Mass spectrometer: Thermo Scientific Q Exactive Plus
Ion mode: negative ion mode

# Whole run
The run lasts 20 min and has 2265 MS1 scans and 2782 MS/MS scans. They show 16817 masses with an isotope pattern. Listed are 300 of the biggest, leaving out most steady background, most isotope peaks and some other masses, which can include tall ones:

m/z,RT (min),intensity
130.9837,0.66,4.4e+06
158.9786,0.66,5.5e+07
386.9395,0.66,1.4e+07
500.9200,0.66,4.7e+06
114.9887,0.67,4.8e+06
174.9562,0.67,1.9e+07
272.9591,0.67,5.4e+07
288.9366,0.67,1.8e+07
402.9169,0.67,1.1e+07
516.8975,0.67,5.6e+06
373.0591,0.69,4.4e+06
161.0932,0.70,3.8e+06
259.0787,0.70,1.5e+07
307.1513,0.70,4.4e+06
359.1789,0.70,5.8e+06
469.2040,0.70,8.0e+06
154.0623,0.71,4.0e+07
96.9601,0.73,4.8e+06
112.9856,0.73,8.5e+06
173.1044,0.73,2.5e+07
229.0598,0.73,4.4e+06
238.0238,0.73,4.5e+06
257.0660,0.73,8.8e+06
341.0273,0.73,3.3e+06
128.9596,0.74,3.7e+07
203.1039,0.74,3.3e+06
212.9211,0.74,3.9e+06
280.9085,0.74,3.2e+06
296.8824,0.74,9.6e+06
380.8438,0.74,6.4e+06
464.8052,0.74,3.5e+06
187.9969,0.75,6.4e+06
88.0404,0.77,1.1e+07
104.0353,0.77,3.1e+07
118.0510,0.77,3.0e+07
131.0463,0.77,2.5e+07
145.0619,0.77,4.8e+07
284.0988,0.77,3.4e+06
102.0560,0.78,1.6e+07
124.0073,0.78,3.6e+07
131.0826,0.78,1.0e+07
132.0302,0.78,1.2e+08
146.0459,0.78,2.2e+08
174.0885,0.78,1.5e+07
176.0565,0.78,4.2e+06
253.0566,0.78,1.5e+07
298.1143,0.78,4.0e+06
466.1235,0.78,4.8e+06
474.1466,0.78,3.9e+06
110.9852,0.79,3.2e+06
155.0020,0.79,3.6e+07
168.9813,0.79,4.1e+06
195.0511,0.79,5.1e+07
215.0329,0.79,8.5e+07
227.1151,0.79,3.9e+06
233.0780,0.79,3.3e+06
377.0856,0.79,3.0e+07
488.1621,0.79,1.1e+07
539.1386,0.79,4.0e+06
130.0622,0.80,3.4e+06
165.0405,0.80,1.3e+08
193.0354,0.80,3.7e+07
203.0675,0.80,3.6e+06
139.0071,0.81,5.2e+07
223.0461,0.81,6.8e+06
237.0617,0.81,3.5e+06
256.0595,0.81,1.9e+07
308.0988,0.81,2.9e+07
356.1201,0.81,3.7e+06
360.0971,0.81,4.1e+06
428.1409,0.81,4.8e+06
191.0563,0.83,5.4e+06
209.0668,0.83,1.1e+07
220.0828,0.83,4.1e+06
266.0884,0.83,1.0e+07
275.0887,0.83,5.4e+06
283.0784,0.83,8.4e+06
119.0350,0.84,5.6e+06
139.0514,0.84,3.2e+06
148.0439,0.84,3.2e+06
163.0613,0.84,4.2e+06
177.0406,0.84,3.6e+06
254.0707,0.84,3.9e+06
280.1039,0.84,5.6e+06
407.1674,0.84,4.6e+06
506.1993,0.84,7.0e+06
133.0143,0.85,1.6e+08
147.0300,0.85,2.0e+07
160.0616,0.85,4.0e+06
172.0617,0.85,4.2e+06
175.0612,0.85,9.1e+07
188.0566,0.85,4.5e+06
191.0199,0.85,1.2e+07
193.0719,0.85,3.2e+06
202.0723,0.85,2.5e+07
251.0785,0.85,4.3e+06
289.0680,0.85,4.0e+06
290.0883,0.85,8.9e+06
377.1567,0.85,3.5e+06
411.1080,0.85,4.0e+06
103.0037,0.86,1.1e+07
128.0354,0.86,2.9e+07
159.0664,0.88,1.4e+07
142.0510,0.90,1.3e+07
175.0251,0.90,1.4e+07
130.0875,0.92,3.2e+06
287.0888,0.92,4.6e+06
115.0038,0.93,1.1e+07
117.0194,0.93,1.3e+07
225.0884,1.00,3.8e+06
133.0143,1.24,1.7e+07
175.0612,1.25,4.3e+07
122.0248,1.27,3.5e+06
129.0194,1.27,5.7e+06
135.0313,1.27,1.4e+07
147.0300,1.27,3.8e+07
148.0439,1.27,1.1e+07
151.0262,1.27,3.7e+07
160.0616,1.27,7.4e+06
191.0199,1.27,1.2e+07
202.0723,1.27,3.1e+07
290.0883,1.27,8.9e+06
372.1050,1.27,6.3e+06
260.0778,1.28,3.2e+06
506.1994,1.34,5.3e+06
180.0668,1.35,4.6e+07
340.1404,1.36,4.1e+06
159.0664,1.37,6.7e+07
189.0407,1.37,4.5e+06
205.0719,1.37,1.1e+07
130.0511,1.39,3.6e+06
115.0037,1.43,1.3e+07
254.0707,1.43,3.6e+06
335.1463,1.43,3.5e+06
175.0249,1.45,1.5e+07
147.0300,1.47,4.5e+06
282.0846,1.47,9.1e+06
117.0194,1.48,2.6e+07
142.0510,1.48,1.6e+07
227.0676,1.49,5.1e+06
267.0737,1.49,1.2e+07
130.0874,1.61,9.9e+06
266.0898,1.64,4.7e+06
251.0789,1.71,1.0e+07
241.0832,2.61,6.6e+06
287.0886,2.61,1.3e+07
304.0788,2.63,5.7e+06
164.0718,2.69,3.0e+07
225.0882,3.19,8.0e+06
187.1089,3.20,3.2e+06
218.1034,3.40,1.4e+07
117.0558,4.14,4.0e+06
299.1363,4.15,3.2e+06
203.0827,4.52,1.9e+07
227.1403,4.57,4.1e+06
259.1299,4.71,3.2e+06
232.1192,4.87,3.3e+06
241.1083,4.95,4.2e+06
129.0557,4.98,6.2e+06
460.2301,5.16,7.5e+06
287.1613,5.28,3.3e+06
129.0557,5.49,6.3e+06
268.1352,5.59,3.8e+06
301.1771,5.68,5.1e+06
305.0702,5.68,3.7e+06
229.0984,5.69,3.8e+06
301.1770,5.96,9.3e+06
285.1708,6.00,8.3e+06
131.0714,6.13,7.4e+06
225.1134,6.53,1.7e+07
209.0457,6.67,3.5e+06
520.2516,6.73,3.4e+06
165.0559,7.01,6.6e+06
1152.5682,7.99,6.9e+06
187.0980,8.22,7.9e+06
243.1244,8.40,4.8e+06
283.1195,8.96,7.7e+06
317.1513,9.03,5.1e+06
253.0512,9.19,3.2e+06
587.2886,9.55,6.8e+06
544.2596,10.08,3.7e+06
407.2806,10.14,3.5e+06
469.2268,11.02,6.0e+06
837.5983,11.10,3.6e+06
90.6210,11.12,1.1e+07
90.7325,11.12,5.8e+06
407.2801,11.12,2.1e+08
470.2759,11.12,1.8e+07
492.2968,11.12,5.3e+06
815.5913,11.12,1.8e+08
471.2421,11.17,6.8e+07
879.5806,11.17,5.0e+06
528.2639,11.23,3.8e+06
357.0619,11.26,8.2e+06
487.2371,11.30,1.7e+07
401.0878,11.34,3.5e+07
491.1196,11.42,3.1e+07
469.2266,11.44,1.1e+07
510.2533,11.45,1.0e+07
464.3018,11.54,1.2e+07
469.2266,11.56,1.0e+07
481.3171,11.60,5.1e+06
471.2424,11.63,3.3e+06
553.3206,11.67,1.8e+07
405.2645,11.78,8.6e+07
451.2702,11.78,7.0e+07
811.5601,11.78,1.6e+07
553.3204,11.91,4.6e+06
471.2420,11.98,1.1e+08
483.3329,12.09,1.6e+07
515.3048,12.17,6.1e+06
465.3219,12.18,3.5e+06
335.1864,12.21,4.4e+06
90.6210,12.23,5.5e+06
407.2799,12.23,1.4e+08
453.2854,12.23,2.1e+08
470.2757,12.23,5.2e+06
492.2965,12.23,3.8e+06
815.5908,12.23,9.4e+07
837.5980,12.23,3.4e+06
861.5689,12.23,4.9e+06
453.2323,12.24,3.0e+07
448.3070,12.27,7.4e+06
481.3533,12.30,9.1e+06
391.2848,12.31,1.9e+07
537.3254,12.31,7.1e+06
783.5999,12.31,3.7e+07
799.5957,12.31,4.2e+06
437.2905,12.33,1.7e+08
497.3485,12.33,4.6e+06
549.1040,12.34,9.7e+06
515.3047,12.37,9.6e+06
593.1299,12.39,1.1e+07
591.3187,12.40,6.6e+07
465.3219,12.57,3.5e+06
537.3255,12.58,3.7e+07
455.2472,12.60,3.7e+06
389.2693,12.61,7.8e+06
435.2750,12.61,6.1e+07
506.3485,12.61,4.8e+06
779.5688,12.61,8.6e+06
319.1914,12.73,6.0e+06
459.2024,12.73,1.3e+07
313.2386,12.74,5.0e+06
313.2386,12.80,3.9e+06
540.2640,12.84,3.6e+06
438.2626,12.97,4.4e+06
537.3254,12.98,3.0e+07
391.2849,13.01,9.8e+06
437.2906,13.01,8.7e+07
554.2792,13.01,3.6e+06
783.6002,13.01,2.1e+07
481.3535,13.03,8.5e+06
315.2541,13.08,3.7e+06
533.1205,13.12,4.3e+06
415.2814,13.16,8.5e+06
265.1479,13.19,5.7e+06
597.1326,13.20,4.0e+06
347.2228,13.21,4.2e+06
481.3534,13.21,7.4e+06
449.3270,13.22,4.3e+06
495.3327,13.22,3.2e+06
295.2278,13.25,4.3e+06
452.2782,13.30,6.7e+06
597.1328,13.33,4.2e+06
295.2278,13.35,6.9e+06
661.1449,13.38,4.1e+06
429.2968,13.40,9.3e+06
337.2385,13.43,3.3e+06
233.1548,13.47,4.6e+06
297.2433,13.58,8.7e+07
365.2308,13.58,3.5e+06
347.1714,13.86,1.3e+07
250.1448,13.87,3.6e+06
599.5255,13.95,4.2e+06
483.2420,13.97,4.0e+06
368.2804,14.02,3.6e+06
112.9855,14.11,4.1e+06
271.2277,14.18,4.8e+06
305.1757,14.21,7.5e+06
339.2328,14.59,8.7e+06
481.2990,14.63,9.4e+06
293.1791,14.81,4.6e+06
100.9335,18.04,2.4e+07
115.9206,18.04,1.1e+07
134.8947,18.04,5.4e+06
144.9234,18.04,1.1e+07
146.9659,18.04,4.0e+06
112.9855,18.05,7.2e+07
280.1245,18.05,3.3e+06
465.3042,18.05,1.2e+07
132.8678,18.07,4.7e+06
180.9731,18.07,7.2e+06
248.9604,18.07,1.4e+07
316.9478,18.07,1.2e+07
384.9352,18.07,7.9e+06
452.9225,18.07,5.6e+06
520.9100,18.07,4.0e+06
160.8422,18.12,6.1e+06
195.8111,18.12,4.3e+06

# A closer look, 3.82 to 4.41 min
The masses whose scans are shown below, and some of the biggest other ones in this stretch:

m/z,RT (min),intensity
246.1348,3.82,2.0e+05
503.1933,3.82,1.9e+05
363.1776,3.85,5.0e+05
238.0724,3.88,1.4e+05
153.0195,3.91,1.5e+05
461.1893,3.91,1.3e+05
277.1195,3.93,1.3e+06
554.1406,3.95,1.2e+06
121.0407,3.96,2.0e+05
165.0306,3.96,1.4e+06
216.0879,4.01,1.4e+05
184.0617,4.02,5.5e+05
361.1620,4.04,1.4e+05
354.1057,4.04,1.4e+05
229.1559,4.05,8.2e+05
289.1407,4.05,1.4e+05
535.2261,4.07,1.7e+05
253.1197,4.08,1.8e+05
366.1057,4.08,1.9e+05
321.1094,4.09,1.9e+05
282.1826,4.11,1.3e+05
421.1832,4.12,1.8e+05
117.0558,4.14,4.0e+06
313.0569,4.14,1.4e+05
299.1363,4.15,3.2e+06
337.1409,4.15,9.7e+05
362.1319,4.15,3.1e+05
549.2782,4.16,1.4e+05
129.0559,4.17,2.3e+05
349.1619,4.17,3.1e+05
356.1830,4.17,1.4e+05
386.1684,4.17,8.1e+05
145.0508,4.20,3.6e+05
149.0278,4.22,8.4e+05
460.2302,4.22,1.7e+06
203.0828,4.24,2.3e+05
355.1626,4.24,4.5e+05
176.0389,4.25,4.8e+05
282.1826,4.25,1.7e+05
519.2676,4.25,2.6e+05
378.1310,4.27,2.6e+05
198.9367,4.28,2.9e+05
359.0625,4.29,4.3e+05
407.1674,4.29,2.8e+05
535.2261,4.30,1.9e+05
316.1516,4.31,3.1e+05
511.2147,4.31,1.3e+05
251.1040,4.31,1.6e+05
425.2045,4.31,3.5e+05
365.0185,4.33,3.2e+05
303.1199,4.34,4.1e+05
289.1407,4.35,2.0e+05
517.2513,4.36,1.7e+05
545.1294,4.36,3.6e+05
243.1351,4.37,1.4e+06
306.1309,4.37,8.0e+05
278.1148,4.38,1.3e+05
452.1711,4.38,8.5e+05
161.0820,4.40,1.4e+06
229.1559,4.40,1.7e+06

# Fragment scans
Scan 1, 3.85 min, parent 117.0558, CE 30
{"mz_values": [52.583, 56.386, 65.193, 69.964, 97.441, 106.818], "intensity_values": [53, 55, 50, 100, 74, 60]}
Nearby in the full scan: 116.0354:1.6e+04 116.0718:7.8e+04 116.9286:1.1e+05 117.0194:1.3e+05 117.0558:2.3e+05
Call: Ion formula C5H9O3-; adduct and structure open. This scan alone may not settle the call. Much of the strong signal is not assigned to this ion. The spectrum may be mixed.

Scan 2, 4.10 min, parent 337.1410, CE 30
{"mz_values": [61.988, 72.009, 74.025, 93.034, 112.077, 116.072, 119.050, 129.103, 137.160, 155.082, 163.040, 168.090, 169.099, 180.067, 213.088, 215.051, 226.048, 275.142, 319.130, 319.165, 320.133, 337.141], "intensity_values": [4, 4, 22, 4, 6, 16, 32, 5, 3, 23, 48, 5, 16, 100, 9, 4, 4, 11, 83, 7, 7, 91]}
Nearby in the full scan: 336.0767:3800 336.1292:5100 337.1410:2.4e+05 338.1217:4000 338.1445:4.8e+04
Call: Ion C16H21N2O6-, likely [M-H]- of C16H22N2O6; structure open.
Peaks: 72.009 C2H2NO2- | 74.025 C2H4NO2- | 93.034 C6H5O- | 112.077 C6H10NO- | 116.072 C5H10NO2- | 119.050 C8H7O- | 129.103 C6H13N2O- | 155.082 C7H11N2O2- | 163.040 C9H7O3- | 169.099 C8H13N2O2- | 180.067 C9H10NO3- | 213.088 C9H13N2O4- | 319.130 C16H19N2O5- (H2O lost) | 337.141 C16H21N2O6- (precursor)

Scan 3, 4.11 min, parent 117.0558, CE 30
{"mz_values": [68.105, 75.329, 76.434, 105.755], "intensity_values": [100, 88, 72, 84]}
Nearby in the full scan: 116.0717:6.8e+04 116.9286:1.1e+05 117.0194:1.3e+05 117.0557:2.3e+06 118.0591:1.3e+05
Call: Ion formula C5H9O3-; adduct and structure open. This scan alone may not settle the call. Much of the strong signal is not assigned to this ion.

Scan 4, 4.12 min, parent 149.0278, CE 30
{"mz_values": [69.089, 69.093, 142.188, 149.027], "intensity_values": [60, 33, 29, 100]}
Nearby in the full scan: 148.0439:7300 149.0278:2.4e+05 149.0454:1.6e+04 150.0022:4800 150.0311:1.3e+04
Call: Ion formula probably C5H9O3S-. Much of the strong signal is not assigned to this ion.

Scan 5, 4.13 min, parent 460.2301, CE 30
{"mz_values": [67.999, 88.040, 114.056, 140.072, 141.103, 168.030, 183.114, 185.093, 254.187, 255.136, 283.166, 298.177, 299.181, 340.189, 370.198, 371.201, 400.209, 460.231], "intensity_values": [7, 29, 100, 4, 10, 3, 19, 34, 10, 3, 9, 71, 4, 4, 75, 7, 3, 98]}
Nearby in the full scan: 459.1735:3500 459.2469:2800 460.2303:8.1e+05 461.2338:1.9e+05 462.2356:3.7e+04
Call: Ion C20H34N3O9-, likely [M-H]- of C20H35N3O9; structure open.
Chance of each structure for C20H35N3O9 [M-H]-: CC(C)CC(NCC(=O)C(O)C(O)C(O)CO)C(=O)NC(C)C(=O)N1CCCC1C(=O)O (in silico) 0.04 | CCC(C)C(NCC(=O)C(O)C(O)C(O)CO)C(=O)NC(C)C(=O)N1CCCC1C(=O)O (in silico) 0.04 | CCC(C)C(NC(=O)C(C)NCC(=O)C(O)C(O)C(O)CO)C(=O)N1CCCC1C(=O)O (in silico) 0.04 | CC(C)CC(NC(=O)C(C)NCC(=O)C(O)C(O)C(O)CO)C(=O)N1CCCC1C(=O)O (in silico) 0.03 | not listed 0.85
Peaks: 88.040 C3H6NO2- | 114.056 C5H8NO2- | 141.103 C7H13N2O- | 183.114 C9H15N2O2- | 185.093 C8H13N2O3- | 254.187 C13H24N3O2- | 283.166 C14H23N2O4- | 298.177 C14H24N3O4- | 370.198 C17H28N3O6- (C3H6O3 lost) | 460.231 C20H34N3O9- (precursor)

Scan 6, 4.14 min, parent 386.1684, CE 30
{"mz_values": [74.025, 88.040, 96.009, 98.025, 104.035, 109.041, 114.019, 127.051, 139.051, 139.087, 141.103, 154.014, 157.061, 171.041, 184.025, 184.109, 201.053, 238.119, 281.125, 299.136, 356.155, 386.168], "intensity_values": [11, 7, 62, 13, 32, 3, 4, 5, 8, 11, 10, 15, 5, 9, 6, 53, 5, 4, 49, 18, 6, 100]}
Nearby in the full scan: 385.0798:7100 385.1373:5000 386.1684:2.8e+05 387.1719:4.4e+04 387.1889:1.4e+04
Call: Ion C15H24N5O7-, likely [M-H]- of C15H25N5O7; structure open.
Chance of each structure for C15H25N5O7 [M-H]-: CC(NC(=O)C1CCCN1)C(=O)NC(CC(N)=O)C(=O)NC(CO)C(=O)O (in silico) 0.09 | CC(N)C(=O)N1CCCC1C(=O)NC(CC(N)=O)C(=O)NC(CO)C(=O)O (in silico) 0.06 | not listed 0.85
Peaks: 74.025 C2H4NO2- | 88.040 C3H6NO2- | 96.009 C4H2NO2- | 98.025 C4H4NO2- | 104.035 C3H6NO3- | 109.041 C5H5N2O- | 114.019 C4H4NO3- | 127.051 C5H7N2O2- | 139.051 C6H7N2O2- | 139.087 C7H11N2O- | 141.103 C7H13N2O- | 154.014 C6H4NO4- | 157.061 C6H9N2O3- | 171.041 C6H7N2O4- | 184.025 C7H6NO5- | 184.109 C8H14N3O2- | 238.119 C11H16N3O3- | 281.125 C12H17N4O4- | 299.136 C12H19N4O5- (C3H5NO2 lost) | 386.168 C15H24N5O7- (precursor)

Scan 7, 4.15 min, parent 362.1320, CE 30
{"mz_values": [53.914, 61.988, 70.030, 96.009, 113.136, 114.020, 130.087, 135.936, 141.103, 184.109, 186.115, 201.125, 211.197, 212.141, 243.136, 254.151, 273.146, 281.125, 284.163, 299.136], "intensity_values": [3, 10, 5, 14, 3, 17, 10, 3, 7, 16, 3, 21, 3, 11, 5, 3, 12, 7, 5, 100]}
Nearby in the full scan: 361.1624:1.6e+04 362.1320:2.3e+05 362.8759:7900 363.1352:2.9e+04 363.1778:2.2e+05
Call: Not annotated.

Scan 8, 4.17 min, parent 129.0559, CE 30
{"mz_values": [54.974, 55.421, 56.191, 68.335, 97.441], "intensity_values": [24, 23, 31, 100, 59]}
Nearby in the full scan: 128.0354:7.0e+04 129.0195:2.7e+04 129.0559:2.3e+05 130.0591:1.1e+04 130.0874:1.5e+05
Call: Ion formula probably C6H9O3-. This scan alone may not settle the call. Much of the strong signal is not assigned to this ion.

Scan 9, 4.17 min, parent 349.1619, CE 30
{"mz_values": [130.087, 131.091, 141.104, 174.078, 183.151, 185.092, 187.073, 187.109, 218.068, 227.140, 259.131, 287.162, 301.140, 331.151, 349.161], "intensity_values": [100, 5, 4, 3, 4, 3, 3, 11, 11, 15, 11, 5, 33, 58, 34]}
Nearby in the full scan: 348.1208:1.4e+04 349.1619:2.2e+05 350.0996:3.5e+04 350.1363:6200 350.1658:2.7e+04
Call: Ion C14H25N2O8-, likely [M-H]- of C14H26N2O8; structure open.
Chance of each structure for C14H26N2O8 [M-H]-: CCC(C)C(NC(=O)CNCC(=O)C(O)C(O)C(O)CO)C(=O)O (in silico) 0.09 | CC(C)CC(NC(=O)CNCC(=O)C(O)C(O)C(O)CO)C(=O)O (in silico) 0.03 | not listed 0.88
Peaks: 130.087 C6H12NO2- | 187.109 C8H15N2O3- | 218.068 C8H12NO6- | 227.140 C11H19N2O3- | 287.162 C13H23N2O5- (CH2O3 lost) | 301.140 C13H21N2O6- (CH4O2 lost) | 331.151 C14H23N2O7- (H2O lost) | 349.161 C14H25N2O8- (precursor)

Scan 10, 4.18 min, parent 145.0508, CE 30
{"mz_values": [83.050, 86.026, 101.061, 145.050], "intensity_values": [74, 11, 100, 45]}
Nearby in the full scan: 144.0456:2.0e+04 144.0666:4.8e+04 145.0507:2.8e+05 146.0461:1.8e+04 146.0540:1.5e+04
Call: Ion formula C6H9O4-; adduct and structure open.
Peaks: 83.050 C5H7O- (CH2O3 lost) | 101.061 C5H9O2- (CO2 lost) | 145.050 C6H9O4- (precursor)

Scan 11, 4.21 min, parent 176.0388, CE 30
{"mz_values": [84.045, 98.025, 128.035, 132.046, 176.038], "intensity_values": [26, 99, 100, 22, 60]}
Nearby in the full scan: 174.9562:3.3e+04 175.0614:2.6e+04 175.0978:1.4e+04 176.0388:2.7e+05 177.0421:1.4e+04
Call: Likely N-formyl-l-methionine, CSCCC(NC=O)C(=O)O (C6H11NO3S, [M-H]-).
Chance of each structure for C6H11NO3S [M-H]-: N-formyl-l-methionine, CSCCC(NC=O)C(=O)O 0.74 | not listed 0.26
Peaks: 84.045 C4H6NO- (C2H4O2S lost) | 98.025 C4H4NO2- (C2H6OS lost) | 128.035 C5H6NO3- (CH4S lost) | 176.038 C6H10NO3S- (precursor)

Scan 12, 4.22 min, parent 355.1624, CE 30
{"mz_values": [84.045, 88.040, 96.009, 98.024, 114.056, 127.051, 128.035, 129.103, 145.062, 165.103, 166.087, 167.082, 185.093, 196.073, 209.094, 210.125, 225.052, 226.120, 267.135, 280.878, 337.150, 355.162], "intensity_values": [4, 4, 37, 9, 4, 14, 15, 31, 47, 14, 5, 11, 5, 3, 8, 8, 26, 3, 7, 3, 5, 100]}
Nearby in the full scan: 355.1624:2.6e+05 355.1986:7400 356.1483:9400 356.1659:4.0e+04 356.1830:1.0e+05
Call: Ion C15H23N4O6-, likely [M-H]- of C15H24N4O6; structure open.
Peaks: 84.045 C4H6NO- | 88.040 C3H6NO2- | 96.009 C4H2NO2- | 98.024 C4H4NO2- | 114.056 C5H8NO2- | 127.051 C5H7N2O2- | 128.035 C5H6NO3- | 129.103 C6H13N2O- | 145.062 C5H9N2O3- | 165.103 C9H13N2O- | 166.087 C9H12NO2- | 167.082 C8H11N2O2- | 185.093 C8H13N2O3- | 196.073 C8H10N3O3- | 209.094 C10H13N2O3- | 210.125 C10H16N3O2- | 225.052 C9H9N2O5- | 226.120 C10H16N3O3- | 267.135 C13H19N2O4- (C2H4N2O2 lost) | 337.150 C15H21N4O5- (H2O lost) | 355.162 C15H23N4O6- (precursor)

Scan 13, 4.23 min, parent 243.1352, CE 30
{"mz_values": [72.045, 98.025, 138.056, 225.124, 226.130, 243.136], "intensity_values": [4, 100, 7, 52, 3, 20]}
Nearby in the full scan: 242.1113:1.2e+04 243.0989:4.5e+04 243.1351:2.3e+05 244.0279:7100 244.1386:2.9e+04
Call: Ion C11H19N2O4-, likely [M-H]- of C11H20N2O4; structure open.
Chance of each structure for C11H20N2O4 [M-H]-: 4-(3-morpholin-4-ylpropylamino)-4-oxobutanoic acid, O=C(O)CCC(=O)NCCCN1CCOCC1 0.23 | CC(=O)NCCCCCNC(=O)CCC(=O)O (in silico) 0.03 | not listed 0.74
Peaks: 72.045 C3H6NO- | 98.025 C4H4NO2- | 138.056 C7H8NO2- | 225.124 C11H17N2O3- (H2O lost) | 243.136 C11H19N2O4- (precursor)

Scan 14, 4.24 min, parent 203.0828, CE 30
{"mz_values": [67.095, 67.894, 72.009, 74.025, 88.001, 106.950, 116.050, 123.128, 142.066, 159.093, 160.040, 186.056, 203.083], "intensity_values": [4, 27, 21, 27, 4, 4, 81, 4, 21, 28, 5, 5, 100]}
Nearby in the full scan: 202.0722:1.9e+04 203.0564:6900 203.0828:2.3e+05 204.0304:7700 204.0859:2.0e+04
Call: [M-H]- of Tryptophan (C11H12N2O2); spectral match. NC(Cc1c[nH]c2ccccc12)C(=O)O No standard was run, so an isomer is possible.
Peaks: 72.009 C2H2NO2- | 74.025 C2H4NO2- glycinate | 116.050 C8H6N- from *c1c[nH]c2ccccc12 | 142.066 C10H8N- (CH3NO2 lost) | 159.093 C10H11N2- (CO2 lost) | 186.056 C11H8NO2- (NH3 lost) | 203.083 C11H11N2O2- (precursor)

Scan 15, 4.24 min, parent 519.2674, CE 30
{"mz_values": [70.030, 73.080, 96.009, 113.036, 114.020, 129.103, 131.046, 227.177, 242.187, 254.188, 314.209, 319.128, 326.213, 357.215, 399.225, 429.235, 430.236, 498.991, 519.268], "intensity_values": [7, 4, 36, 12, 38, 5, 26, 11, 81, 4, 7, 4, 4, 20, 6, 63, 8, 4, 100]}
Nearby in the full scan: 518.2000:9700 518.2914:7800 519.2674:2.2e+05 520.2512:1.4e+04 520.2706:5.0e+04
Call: Ion formula probably C22H39N4O10-.
Peaks: 70.030 C3H4NO- | 96.009 C4H2NO2- | 113.036 C4H5N2O2- | 114.020 C4H4NO3- | 129.103 C6H13N2O- | 131.046 C4H7N2O3- | 227.177 C12H23N2O2- | 242.187 C12H24N3O2- | 254.188 C13H24N3O2- | 326.213 C21H28NO2- | 357.215 C16H29N4O5- | 429.235 C19H33N4O7- (C3H6O3 lost) | 519.268 C22H39N4O10- (precursor)

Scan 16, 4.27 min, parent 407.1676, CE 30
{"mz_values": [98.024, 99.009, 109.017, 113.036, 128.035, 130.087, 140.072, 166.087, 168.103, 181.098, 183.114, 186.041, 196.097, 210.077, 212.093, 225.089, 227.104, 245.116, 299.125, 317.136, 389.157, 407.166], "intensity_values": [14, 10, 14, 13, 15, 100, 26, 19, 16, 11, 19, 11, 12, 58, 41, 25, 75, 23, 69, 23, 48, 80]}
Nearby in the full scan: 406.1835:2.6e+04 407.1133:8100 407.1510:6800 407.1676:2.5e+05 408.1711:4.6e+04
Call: Ion formula probably C16H27N2O10-.
Peaks: 98.024 C4H4NO2- | 99.009 C4H3O3- | 109.017 C5H3NO2-• | 113.036 C4H5N2O2- | 128.035 C5H6NO3- | 130.087 C6H12NO2- | 140.072 C7H10NO2- | 166.087 C9H12NO2- | 168.103 C9H14NO2- | 181.098 C9H13N2O2- | 183.114 C9H15N2O2- | 186.041 C7H8NO5- | 196.097 C10H14NO3- | 210.077 C10H12NO4- | 212.093 C10H14NO4- | 225.089 C10H13N2O4- | 227.104 C10H15N2O4- | 299.125 C13H19N2O6- | 317.136 C13H21N2O7- (C3H6O3 lost) | 389.157 C16H25N2O9- (H2O lost) | 407.166 C16H27N2O10- (precursor)

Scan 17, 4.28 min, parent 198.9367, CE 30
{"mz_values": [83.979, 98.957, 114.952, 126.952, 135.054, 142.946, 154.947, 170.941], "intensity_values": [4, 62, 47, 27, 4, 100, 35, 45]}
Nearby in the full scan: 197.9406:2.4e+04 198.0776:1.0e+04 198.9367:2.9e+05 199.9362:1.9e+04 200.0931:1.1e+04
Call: Reads as inorganic or metal-containing ion.

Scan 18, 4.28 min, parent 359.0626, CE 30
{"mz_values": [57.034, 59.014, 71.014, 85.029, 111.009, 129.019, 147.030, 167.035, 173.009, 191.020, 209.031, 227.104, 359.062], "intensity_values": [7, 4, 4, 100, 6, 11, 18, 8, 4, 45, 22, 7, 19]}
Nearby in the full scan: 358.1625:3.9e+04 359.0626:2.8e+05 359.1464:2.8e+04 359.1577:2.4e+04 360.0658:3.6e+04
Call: Ion C14H15O11-, likely [M-H]- of C14H16O11; structure open. Likely class: Organooxygen compounds.
Chance of each structure for C14H16O11 [M-H]-: COc1cc(C(=O)OC(C(=O)O)C(O)C(O)C(O)C(=O)O)ccc1O (in silico) 0.19 | not listed 0.81
Peaks: 57.034 C3H5O- | 59.014 C2H3O2- | 85.029 C4H5O2- | 111.009 C5H3O3- | 129.019 C5H5O4- | 147.030 C5H7O5- | 167.035 C8H7O4- | 173.009 C6H5O6- | 191.020 C6H7O7- | 209.031 C6H9O8- | 359.062 C14H15O11- (precursor)

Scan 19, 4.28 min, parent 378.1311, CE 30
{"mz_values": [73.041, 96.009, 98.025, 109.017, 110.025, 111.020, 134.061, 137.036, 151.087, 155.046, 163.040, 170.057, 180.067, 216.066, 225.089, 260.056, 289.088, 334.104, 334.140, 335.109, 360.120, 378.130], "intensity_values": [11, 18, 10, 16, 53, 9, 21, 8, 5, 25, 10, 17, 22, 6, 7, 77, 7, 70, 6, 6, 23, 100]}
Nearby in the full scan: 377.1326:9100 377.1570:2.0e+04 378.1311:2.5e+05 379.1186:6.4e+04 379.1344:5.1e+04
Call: Ion C17H20N3O7-, likely [M-H]- of C17H21N3O7; structure open.
Chance of each structure for C17H21N3O7 [M-H]-: Tyr-FMDP, COC(=O)C=CC(=O)NCC(NC(=O)C(N)Cc1ccc(O)cc1)C(=O)O 0.06 | COC(=O)C=CC(=O)NCC(N)C(=O)NC(Cc1ccc(O)cc1)C(=O)O 0.04 | not listed 0.90
Peaks: 73.041 C2H5N2O- | 96.009 C4H2NO2- | 98.025 C4H4NO2- | 109.017 C5H3NO2-• | 110.025 C5H4NO2- | 111.020 C4H3N2O2- | 134.061 C8H8NO- | 137.036 C6H5N2O2- | 151.087 C8H11N2O- | 155.046 C6H7N2O3- | 163.040 C9H7O3- | 170.057 C6H8N3O3- | 180.067 C9H10NO3- | 216.066 C12H10NO3- | 225.089 C10H13N2O4- | 260.056 C13H10NO5- | 334.104 C15H16N3O6- (C2H4O lost) | 334.140 C16H20N3O5- (CO2 lost) | 360.120 C17H18N3O6- (H2O lost) | 378.130 C17H20N3O7- (precursor)

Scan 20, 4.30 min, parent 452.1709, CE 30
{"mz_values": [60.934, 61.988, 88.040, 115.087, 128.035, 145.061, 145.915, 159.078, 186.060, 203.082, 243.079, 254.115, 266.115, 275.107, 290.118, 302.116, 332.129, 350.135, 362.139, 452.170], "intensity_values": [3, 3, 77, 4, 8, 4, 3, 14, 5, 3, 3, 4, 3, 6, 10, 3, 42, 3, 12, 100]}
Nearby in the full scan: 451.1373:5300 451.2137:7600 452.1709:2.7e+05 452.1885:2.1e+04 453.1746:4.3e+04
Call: Neutral losses: C6H10O5 to 290.118. Formula candidates: C17H30N3O9S-, score 0.88. If right, neutral C17H31N3O9S, [M-H]-. Under C17H30N3O9S-: peaks explained: 362.139 C14H24N3O6S-, 332.129 C13H22N3O5S-, 290.118 C11H20N3O4S-, 275.107 C11H19N2O4S-, 266.115 C12H16N3O4-, 254.115 C11H16N3O4-, 203.082 C11H11N2O2-, 186.060 C8H12NO2S-, 159.078 C6H11N2O3-, 145.061 C5H9N2O3-, 128.035 C5H6NO3-, 115.087 C5H11N2O-, 88.040 C3H6NO2-.

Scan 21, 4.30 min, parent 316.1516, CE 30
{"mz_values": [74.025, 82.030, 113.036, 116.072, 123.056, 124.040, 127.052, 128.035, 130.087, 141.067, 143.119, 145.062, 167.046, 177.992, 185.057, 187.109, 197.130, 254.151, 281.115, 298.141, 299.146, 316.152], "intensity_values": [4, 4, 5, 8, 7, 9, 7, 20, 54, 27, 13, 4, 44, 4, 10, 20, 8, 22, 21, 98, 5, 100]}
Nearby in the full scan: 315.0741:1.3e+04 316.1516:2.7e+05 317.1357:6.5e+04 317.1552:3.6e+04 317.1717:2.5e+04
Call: Ion C13H22N3O6-, likely [M-H]- of C13H23N3O6; structure open.
Peaks: 82.030 C4H4NO- | 113.036 C4H5N2O2- | 116.072 C5H10NO2- | 123.056 C6H7N2O- | 124.040 C6H6NO2- | 127.052 C5H7N2O2- | 128.035 C5H6NO3- | 130.087 C6H12NO2- | 141.067 C6H9N2O2- | 143.119 C7H15N2O- | 167.046 C7H7N2O3- | 185.057 C7H9N2O4- | 187.109 C8H15N2O3- | 197.130 C10H17N2O2- | 254.151 C12H20N3O3- (CH2O3 lost) | 281.115 C13H17N2O5- (H2O + NH3 lost) | 298.141 C13H20N3O5- (H2O lost) | 316.152 C13H22N3O6- (precursor)

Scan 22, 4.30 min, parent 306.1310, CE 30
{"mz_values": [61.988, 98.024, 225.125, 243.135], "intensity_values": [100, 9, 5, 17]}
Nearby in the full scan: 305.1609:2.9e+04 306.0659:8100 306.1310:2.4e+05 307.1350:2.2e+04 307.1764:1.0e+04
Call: Appears at about the same time as scan 13, and together they fit one molecule, C11H20N2O4, as [M-H]- there and [M+NO3]- here. So this ion is probably C11H20N3O7-.
Peaks: 98.024 C4H4NO2-

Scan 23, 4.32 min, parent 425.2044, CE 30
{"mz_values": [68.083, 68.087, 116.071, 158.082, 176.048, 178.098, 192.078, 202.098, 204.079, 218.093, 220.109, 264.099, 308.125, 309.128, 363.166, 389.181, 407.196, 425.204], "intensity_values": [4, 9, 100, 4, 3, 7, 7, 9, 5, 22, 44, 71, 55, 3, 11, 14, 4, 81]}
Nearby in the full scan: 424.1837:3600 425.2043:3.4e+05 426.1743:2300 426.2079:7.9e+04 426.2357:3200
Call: Ion formula probably C19H29N4O7-.
Peaks: 116.071 C5H10NO2- | 178.098 C9H12N3O- | 192.078 C9H10N3O2- | 202.098 C11H12N3O- | 218.093 C11H12N3O2- | 220.109 C11H14N3O2- | 264.099 C12H14N3O4- | 308.125 C14H18N3O5- | 363.166 C17H23N4O5- (C2H6O2 lost) | 389.181 C19H25N4O5- (2 H2O lost) | 425.204 C19H29N4O7- (precursor)

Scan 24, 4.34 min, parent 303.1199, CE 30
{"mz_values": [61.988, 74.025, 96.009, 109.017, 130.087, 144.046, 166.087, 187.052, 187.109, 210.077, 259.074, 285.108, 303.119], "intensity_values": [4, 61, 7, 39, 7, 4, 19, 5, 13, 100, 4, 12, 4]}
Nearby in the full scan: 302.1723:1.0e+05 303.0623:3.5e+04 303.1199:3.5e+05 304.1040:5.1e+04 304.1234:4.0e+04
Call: Ion formula probably C12H19N2O7-. Likely class: Carboxylic acids and derivatives.
Peaks: 74.025 C2H4NO2- | 96.009 C4H2NO2- | 109.017 C5H3NO2-• | 130.087 C6H12NO2- | 144.046 C9H6NO- | 166.087 C9H12NO2- | 187.052 C10H7N2O2- | 187.109 C8H15N2O3- | 210.077 C10H12NO4- (C2H7NO3 lost) | 285.108 C12H17N2O6- (H2O lost) | 303.119 C12H19N2O7- (precursor)

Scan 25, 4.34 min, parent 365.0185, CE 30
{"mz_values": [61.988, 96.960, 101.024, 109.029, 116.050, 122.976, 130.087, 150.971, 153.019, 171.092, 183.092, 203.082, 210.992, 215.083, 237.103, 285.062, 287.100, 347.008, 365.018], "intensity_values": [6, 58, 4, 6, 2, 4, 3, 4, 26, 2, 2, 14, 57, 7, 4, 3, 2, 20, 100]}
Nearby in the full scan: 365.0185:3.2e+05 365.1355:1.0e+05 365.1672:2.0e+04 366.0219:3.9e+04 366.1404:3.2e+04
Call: Ion formula C12H13O11S-; adduct and structure open.
Peaks: 96.960 HO4S- | 101.024 C4H5O3- | 109.029 C6H5O2- | 122.976 C2H3O4S- | 150.971 C3H3O5S- | 153.019 C7H5O4- | 210.992 C5H7O7S- | 285.062 C12H13O8- (SO3 lost) | 347.008 C12H11O10S- (H2O lost) | 365.018 C12H13O11S- (precursor)

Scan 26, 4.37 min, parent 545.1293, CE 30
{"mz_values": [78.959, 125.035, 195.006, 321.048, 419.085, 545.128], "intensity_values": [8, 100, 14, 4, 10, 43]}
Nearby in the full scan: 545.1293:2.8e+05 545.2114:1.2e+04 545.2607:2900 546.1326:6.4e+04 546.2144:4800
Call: [M-H]- of C20H27N4O12P; best candidate, uncertain: Cc1cn(C2CC(O)C(COP(=O)(O)OC3CC(n4cc(C)c(=O)[nH]c4=O)OC3CO)O2)c(=O)[nH]c1=O. Likely class: Pyrimidine nucleotides.
Chance of each structure for C20H27N4O12P [M-H]-: Cc1cn(C2CC(O)C(COP(=O)(O)OC3CC(n4cc(C)c(=O)[nH]c4=O)OC3CO)O2)c(=O)[nH]c1=O 0.68 | Cc1cn(C2CC(O)C(COP(=O)(O)OCC3OC(n4cc(C)c(=O)[nH]c4=O)CC3O)O2)c(=O)[nH]c1=O 0.07 | Cc1cn(C2CC(OP(=O)(O)OC3CC(n4cc(C)c(=O)[nH]c4=O)OC3CO)C(CO)O2)c(=O)[nH]c1=O 0.03 | not listed 0.22
Peaks: 78.959 O3P- | 125.035 C5H5N2O2- | 195.006 C5H8O6P- | 545.128 C20H26N4O12P- (precursor)

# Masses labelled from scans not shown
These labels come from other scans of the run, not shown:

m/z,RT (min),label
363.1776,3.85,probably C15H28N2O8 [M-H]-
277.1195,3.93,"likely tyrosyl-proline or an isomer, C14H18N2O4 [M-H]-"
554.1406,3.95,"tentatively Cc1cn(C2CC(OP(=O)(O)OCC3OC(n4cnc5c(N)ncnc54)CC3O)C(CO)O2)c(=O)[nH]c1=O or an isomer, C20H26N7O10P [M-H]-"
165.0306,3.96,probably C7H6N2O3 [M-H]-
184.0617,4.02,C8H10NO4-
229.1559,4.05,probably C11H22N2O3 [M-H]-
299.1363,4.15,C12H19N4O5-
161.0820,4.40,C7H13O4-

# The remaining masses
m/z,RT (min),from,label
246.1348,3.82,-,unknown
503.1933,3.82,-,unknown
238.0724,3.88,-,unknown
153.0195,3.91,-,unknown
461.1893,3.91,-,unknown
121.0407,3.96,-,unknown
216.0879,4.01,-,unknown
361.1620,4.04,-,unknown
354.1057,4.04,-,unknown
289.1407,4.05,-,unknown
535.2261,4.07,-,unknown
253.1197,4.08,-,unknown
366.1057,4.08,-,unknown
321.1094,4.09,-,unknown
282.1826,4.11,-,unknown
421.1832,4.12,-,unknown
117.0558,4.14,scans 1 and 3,probably C5H9O3- (the spectrum may be mixed)
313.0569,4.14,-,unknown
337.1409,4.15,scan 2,probably C16H22N2O6 [M-H]-
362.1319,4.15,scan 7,unknown
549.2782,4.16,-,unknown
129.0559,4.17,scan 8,tentatively C6H9O3- (the spectrum may be mixed)
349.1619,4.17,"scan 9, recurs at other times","probably C14H26N2O8 [M-H]- (perhaps background, or a peak's tail)"
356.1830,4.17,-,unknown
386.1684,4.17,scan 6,probably C15H25N5O7 [M-H]-
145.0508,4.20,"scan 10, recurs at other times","C6H9O4- (perhaps background, or a peak's tail)"
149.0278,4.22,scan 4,tentatively C5H9O3S- (the spectrum may be mixed)
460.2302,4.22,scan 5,probably C20H35N3O9 [M-H]-
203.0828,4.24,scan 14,"putatively Tryptophan, C11H12N2O2 [M-H]-"
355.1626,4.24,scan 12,probably C15H24N4O6 [M-H]-
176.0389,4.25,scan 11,"likely N-formyl-l-methionine, C6H11NO3S [M-H]-"
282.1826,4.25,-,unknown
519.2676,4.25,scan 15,tentatively C22H39N4O10-
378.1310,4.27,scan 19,probably C17H21N3O7 [M-H]-
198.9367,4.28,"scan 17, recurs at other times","probably an inorganic or metal-containing ion (perhaps background, or a peak's tail)"
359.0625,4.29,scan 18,probably C14H16O11 [M-H]-
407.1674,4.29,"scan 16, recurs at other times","tentatively C16H27N2O10- (perhaps background, or a peak's tail)"
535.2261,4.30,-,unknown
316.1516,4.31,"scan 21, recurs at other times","probably C13H23N3O6 [M-H]- (perhaps background, or a peak's tail)"
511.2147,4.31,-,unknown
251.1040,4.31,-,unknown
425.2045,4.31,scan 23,tentatively C19H29N4O7-
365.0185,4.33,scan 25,C12H13O11S-
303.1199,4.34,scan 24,tentatively C12H19N2O7-
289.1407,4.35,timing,probably [M+HCOO]- of the molecule that gives 243.1351 (C11H20N2O4)
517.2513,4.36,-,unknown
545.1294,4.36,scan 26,"tentatively Cc1cn(C2CC(O)C(COP(=O)(O)OC3CC(n4cc(C)c(=O)[nH]c4=O)OC3CO)O2)c(=O)[nH]c1=O, C20H27N4O12P [M-H]-"
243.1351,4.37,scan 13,probably C11H20N2O4 [M-H]-
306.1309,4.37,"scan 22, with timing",probably [M+NO3]- of the molecule that gives 243.1351 (C11H20N2O4)
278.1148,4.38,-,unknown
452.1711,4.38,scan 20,unknown
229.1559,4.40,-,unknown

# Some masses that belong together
- At 4.37 min, 3 masses probably come from one molecule, C11H20N2O4: 243.1351 [M-H]-, 289.1407 [M+HCOO]- and 306.1309 [M+NO3]-.